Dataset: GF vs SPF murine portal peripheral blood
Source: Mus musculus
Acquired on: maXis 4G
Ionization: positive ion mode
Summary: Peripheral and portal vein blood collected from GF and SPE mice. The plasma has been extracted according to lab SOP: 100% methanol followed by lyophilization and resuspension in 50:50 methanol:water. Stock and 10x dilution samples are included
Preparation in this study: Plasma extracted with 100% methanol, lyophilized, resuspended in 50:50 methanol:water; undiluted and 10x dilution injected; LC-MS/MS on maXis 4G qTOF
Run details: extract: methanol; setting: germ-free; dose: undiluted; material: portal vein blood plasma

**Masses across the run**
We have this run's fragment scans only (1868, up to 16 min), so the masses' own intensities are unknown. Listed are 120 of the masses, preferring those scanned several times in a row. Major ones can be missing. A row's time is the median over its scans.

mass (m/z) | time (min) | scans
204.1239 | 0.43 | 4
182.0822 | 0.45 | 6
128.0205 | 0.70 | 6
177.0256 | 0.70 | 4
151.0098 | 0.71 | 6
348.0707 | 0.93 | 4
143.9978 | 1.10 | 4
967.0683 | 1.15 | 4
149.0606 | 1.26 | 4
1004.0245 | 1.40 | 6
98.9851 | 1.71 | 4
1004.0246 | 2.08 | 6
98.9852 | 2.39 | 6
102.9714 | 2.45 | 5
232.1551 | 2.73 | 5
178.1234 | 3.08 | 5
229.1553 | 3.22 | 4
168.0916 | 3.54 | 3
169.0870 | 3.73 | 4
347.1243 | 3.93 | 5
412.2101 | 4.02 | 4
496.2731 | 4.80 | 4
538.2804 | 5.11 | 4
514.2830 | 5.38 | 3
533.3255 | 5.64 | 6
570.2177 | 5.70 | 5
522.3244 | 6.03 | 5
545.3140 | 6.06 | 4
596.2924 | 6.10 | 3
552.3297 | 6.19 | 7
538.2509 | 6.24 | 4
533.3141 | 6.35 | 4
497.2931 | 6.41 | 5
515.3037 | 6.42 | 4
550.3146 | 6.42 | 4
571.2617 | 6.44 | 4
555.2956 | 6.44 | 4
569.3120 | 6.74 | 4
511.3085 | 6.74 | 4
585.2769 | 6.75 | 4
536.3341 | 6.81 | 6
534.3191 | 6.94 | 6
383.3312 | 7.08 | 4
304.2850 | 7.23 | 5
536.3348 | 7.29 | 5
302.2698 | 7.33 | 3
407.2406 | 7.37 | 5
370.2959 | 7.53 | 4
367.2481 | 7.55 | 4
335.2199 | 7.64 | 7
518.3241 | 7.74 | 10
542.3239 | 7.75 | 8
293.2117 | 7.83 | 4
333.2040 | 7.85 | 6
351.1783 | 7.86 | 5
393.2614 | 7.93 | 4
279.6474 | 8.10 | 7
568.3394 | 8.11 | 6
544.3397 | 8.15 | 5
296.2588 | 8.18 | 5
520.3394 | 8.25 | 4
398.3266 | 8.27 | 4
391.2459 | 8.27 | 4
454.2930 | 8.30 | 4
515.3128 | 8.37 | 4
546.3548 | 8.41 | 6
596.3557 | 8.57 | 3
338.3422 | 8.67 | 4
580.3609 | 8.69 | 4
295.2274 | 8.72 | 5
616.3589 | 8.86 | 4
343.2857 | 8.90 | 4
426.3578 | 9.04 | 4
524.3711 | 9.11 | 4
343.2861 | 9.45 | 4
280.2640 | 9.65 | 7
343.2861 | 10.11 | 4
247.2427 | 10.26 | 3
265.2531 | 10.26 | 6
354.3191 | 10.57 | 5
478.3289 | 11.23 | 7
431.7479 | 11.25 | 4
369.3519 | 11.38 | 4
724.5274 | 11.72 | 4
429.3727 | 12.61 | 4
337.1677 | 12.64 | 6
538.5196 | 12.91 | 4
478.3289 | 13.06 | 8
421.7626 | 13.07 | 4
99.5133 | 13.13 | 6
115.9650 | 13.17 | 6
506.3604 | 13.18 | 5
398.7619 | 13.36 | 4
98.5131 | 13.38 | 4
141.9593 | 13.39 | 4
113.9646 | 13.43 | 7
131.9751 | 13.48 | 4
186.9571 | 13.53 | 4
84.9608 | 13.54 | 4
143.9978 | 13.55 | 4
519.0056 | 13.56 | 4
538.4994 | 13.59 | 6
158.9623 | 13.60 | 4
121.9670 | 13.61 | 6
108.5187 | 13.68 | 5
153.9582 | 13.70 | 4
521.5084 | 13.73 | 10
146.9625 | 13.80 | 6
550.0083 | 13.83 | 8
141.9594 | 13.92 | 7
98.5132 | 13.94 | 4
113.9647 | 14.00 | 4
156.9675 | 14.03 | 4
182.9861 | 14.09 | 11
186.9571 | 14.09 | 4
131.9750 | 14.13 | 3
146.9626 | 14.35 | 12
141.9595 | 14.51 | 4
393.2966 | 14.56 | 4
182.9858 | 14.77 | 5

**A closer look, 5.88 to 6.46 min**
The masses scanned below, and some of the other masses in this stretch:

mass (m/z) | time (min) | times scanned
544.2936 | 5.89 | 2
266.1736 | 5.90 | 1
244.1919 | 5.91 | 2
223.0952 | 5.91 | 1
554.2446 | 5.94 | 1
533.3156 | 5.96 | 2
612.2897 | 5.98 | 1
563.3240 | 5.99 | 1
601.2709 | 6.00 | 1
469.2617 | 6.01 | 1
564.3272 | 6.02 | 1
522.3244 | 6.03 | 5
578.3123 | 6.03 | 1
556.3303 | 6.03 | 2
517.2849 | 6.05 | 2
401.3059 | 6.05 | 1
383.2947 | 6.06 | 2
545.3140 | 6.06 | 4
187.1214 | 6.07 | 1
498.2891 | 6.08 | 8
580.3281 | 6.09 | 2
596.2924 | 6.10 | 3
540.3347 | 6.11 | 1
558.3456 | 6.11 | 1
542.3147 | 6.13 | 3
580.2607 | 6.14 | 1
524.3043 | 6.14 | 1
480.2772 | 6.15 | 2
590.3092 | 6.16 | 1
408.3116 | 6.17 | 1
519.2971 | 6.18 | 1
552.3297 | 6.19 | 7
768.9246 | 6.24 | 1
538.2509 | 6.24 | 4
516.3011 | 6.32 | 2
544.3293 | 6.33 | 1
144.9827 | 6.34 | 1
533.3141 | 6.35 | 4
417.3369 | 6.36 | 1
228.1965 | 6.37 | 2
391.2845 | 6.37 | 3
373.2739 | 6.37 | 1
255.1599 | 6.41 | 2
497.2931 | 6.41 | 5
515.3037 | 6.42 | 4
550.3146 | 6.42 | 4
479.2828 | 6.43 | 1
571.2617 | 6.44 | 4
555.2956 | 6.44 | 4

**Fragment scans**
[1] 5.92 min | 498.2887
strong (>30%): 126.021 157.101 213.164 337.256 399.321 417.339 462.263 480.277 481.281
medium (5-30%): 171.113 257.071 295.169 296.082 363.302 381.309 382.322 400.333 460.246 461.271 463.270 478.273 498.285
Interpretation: Ion formula probably C26H44NO6S+.

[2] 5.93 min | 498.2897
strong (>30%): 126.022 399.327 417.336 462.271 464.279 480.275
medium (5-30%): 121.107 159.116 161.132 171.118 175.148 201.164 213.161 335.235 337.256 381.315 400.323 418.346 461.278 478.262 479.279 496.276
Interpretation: Ion formula probably C26H44NO6S+. This scan alone may not settle the call.

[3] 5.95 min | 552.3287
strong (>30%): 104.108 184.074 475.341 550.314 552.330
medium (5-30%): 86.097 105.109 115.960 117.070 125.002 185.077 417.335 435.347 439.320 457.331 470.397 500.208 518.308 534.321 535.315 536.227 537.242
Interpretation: Ion formula probably C26H51NO9P+. This scan alone may not settle the call. Estimated probability 0.73.
Annotated peaks:
86.097 = C5H12N+
104.108 = C5H14NO+
117.070 = C9H9+
184.074 = C5H15NO4P+
439.320 = C22H48O6P+ (loss of C4H3NO3)
534.321 = C26H49NO8P+ (loss of H2O)
552.330 = C26H51NO9P+ (precursor)

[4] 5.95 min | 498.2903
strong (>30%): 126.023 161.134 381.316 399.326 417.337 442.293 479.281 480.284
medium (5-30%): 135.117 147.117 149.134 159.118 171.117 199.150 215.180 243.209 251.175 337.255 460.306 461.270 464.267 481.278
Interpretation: Fragments with one fitting formula: 171.117 C13H15+, 159.118 C12H15+, 147.117 C11H15+.

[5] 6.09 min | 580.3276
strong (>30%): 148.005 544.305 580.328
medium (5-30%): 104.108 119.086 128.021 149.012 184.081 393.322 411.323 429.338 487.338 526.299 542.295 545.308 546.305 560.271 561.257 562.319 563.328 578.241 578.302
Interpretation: C29H51NNaO7S+; most likely C29H51NO7S as [M+Na]+. No structure assigned. Estimated probability 0.79. Likely class: Steroids and steroid derivatives.
Annotated peaks:
104.108 = C5H14NO+
119.086 = C9H11+
148.005 = C2H7NNaO3S+
184.081 = C9H14NOS+
393.322 = C21H45O6+ (loss of C8H6NNaOS)
429.338 = C28H45O3+
562.319 = C29H49NNaO6S+ (loss of H2O)
580.328 = C29H51NNaO7S+ (precursor)
Chance of each structure for C29H51NO7S [M+Na]+:
CC(CCCC(C)C1CCC2C3C(O)CC4CC(O)CCC4(C)C3CC(O)C12C)C(=O)NCCS(=O)(=O)O (0.05)
CC(CCCC(C)C1CCC2C3C(O)CC4CC(O)CC(O)C4(C)C3CCC12C)C(=O)NCCS(=O)(=O)O (0.04)
COC1CC2CCC(C(O)CC3CC(O)CCC32C)C2CCC(C(C)CCC(=O)NCCS(=O)(=O)O)C12C (0.04)
not listed (0.87)

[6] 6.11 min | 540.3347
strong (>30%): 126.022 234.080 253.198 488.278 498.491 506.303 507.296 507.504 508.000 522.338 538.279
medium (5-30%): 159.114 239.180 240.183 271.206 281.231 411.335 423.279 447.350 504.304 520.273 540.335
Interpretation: Composition C29H50NO6S+; not identified further. Another ion of the same compound would help confirm this. Much of the strong signal is not assigned to this ion.

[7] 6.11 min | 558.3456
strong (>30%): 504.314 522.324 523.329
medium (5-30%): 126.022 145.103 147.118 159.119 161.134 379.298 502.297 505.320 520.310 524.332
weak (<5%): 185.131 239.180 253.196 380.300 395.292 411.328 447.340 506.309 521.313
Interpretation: Elutes with scan 5, and together they fit one molecule, C29H51NO7S, as [M+Na]+ there and [M+H]+ here. So this ion is probably C29H52NO7S+.

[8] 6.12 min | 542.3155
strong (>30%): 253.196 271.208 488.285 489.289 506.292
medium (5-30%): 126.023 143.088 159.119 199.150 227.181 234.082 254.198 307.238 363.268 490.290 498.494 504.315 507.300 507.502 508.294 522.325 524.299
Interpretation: C28H48NO7S+; most likely C28H47NO7S as [M+H]+. No structure assigned.

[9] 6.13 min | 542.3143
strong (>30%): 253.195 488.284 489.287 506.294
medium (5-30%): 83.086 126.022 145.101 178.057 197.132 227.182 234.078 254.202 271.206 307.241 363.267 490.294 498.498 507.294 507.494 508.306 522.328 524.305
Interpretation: C28H48NO7S+; most likely C28H47NO7S as [M+H]+. No structure assigned.

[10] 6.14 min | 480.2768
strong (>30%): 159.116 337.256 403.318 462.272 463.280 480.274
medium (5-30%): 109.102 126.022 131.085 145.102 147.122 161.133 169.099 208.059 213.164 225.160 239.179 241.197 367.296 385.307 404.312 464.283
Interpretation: Fragments with one fitting formula: 161.133 C12H17+, 145.102 C11H13+.

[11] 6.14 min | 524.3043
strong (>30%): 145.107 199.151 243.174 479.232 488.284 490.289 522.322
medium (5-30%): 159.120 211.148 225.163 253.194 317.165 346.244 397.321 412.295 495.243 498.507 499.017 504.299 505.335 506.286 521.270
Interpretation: Ion formula probably C28H46NO6S+. Another ion of the same compound would help confirm this.

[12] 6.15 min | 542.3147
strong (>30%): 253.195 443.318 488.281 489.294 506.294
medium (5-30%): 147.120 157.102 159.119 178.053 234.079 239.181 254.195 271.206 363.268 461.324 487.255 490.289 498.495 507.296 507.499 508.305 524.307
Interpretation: C28H48NO7S+; most likely C28H47NO7S as [M+H]+. No structure assigned. Estimated probability 0.76. Likely class: Steroids and steroid derivatives.
Annotated peaks:
157.102 = C12H13+
239.181 = C18H23+
253.195 = C19H25+
254.195 = C15H28NS+
271.206 = C19H27O+
443.318 = C28H43O4+
488.281 = C25H44O7S+•
506.294 = C28H44NO5S+ (loss of 2 H2O)
524.307 = C28H46NO6S+ (loss of H2O)
Chance of each structure for C28H47NO7S [M+H]+:
CC(C=CC(C)C1CCC2C3C(O)CC4CC(O)CCC4(C)C3CC(O)C12C)C(=O)NCCS(=O)(=O)O (in silico) (0.15)
not listed (0.85)

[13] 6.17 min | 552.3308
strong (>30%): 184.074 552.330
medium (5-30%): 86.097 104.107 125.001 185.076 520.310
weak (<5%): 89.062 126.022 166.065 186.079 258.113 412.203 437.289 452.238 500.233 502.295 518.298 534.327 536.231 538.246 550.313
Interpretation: Tentatively the lipid LPC 18:2;O2 (C26H50NO9P, [M+H]+). Estimated probability 0.85.
Annotated peaks:
86.097 = C5H12N+
104.107 = C5H14NO+
125.001 = C2H6O4P+
166.065 = C12H8N+
184.074 = C5H15NO4P+
552.330 = C26H51NO9P+ (precursor)

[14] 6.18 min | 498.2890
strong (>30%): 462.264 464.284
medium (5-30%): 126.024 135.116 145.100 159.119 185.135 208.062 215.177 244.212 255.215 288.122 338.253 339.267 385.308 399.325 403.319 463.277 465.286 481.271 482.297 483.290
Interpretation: Ion formula probably C26H44NO6S+.

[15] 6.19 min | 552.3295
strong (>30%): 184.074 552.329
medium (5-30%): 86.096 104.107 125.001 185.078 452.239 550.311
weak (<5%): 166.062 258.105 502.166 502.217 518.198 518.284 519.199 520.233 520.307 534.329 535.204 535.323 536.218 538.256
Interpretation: Tentatively the lipid LPC 18:2;O2 (C26H50NO9P, [M+H]+). This scan alone may not settle the call. Estimated probability 0.70.
Annotated peaks:
86.096 = C5H12N+
104.107 = C5H14NO+
125.001 = C2H6O4P+
184.074 = C5H15NO4P+
552.329 = C26H51NO9P+ (precursor)

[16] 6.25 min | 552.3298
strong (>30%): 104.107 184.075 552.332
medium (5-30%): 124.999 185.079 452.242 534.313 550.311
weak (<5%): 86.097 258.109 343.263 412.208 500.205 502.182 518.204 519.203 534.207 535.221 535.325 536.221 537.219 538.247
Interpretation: Tentatively the lipid LPC 18:2;O2 (C26H50NO9P, [M+H]+). This scan alone may not settle the call. Estimated probability 0.70.
Annotated peaks:
104.107 = C5H14NO+
184.075 = C5H15NO4P+
452.242 = C20H39NO8P+ (loss of C6H12O)
552.332 = C26H51NO9P+ (precursor)

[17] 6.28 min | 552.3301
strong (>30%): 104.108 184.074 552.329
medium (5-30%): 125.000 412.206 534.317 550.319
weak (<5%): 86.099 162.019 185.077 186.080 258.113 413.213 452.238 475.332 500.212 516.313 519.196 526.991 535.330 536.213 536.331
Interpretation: Composition C26H51NO9P+; not identified further. This scan alone may not settle the call. Estimated probability 0.94.
Annotated peaks:
104.108 = C5H14NO+
125.000 = C2H6O4P+
184.074 = C5H15NO4P+
552.329 = C26H51NO9P+ (precursor)

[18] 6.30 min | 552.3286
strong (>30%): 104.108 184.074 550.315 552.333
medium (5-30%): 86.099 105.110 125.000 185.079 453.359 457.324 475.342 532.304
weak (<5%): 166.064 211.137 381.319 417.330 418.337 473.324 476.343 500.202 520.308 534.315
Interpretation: Composition C26H51NO9P+; not identified further. Estimated probability 1.00. Likely class: Glycerophospholipids.
Annotated peaks:
104.108 = C5H14NO+
125.000 = C2H6O4P+
184.074 = C5H15NO4P+
552.333 = C26H51NO9P+ (precursor)

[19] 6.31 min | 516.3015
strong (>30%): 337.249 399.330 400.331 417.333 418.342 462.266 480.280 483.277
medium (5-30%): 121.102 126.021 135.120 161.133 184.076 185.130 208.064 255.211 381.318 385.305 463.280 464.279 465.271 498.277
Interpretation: Ion formula probably C22H46NO12+. The call may need more than this one scan.

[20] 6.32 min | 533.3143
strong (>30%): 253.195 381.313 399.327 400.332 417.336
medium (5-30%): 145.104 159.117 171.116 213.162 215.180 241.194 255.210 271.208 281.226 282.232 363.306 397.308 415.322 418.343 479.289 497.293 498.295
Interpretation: Composition C27H49O8S+; not identified further. This scan alone may not settle the call.

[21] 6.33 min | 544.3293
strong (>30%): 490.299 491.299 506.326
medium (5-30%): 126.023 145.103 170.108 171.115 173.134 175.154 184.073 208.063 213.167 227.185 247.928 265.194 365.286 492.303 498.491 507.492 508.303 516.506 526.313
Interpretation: Precursor loses 3 H2O to 490.299.

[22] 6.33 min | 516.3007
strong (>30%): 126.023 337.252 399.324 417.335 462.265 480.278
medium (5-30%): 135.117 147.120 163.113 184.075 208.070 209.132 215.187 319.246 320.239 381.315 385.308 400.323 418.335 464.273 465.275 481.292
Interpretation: Ion formula probably C26H46NO7S+. This scan alone may not settle the call.

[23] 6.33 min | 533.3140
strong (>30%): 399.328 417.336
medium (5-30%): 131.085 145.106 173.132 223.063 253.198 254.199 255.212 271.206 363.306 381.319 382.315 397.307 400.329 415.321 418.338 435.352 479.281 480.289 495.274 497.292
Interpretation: Composition C27H49O8S+; not identified further. This scan alone may not settle the call.

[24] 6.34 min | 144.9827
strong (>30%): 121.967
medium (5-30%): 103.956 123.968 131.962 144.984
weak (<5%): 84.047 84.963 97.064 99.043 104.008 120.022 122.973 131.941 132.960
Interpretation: Probably not a sample metabolite as such: chromium adduct ion, CrC2H7NO3+. This scan alone may not settle the call. Estimated probability 0.84.

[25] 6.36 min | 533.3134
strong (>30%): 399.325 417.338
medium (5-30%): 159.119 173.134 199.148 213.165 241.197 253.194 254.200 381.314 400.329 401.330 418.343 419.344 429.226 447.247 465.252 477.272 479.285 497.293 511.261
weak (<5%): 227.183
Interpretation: Composition C27H49O8S+; not identified further. Much of the strong signal is not assigned to this ion.

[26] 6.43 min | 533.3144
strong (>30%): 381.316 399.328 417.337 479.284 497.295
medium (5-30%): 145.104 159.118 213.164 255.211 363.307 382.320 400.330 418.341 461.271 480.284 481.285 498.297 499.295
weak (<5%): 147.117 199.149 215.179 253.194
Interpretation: [M+H]+ of C27H48O8S; a weak lead is 5b-Cyprinol sulfate, CC(CCCC(CO)COS(=O)(=O)O)C1CCC2C3C(O)CC4CC(O)CCC4(C)C3CC(O)C12C or something close to it.

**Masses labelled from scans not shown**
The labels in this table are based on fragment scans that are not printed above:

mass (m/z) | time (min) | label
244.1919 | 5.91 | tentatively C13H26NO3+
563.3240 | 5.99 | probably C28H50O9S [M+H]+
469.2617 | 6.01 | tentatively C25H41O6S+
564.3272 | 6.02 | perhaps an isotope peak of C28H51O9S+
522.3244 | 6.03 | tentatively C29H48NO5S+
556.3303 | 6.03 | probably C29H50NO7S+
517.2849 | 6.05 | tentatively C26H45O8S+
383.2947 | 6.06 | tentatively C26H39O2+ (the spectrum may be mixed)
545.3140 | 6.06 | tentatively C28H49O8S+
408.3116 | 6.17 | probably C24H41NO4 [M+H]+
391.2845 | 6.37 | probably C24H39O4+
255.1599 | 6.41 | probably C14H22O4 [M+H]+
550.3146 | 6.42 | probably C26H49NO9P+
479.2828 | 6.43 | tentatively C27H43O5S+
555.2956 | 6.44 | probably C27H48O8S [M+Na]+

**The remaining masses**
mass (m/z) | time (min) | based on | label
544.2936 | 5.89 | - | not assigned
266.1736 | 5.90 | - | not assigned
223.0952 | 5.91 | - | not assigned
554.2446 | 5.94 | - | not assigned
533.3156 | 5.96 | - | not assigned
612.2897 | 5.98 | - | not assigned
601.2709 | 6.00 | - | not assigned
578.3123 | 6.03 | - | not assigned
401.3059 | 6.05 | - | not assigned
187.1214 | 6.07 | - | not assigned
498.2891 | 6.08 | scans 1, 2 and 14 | tentatively C26H44NO6S+
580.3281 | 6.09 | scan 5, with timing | probably [M+Na]+ of the molecule that gives 558.3456 (C29H51NO7S)
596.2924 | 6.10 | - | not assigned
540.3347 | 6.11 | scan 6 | probably C29H50NO6S+ (the spectrum may be mixed)
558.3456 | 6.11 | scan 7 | probably C29H51NO7S [M+H]+
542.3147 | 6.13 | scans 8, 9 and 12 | probably C28H47NO7S [M+H]+
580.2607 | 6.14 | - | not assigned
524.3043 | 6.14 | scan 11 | tentatively C28H46NO6S+
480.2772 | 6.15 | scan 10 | not assigned
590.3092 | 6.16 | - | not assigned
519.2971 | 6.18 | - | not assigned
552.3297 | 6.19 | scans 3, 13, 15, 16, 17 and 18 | tentatively LPC 18:2;O2, C26H50NO9P [M+H]+
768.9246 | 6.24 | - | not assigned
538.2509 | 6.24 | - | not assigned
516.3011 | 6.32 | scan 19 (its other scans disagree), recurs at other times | tentatively C22H46NO12+ (perhaps background, or a peak's tail)
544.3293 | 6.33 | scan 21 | not assigned
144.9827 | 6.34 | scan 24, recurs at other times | probably a chromium adduct ion (perhaps background, or a peak's tail)
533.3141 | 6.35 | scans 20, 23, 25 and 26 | tentatively 5b-Cyprinol sulfate or an isomer, C27H48O8S [M+H]+
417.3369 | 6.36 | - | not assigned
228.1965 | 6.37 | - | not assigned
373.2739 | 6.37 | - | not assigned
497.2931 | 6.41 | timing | probably [M+H-2H2O]+ of the molecule that gives 533.3141 (tentatively 5b-Cyprinol sulfate or an isomer)
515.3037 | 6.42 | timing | probably [M+H-H2O]+ of the molecule that gives 533.3141 (tentatively 5b-Cyprinol sulfate or an isomer)
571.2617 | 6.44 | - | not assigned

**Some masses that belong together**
- At 6.11 min, 2 masses probably come from one molecule, C29H51NO7S: 558.3456 [M+H]+ and 580.3281 [M+Na]+.
- At 6.35 min, 3 masses probably come from one molecule, tentatively 5b-Cyprinol sulfate or an isomer (C27H48O8S): 533.3141 [M+H]+, 515.3037 [M+H-H2O]+ and 497.2931 [M+H-2H2O]+.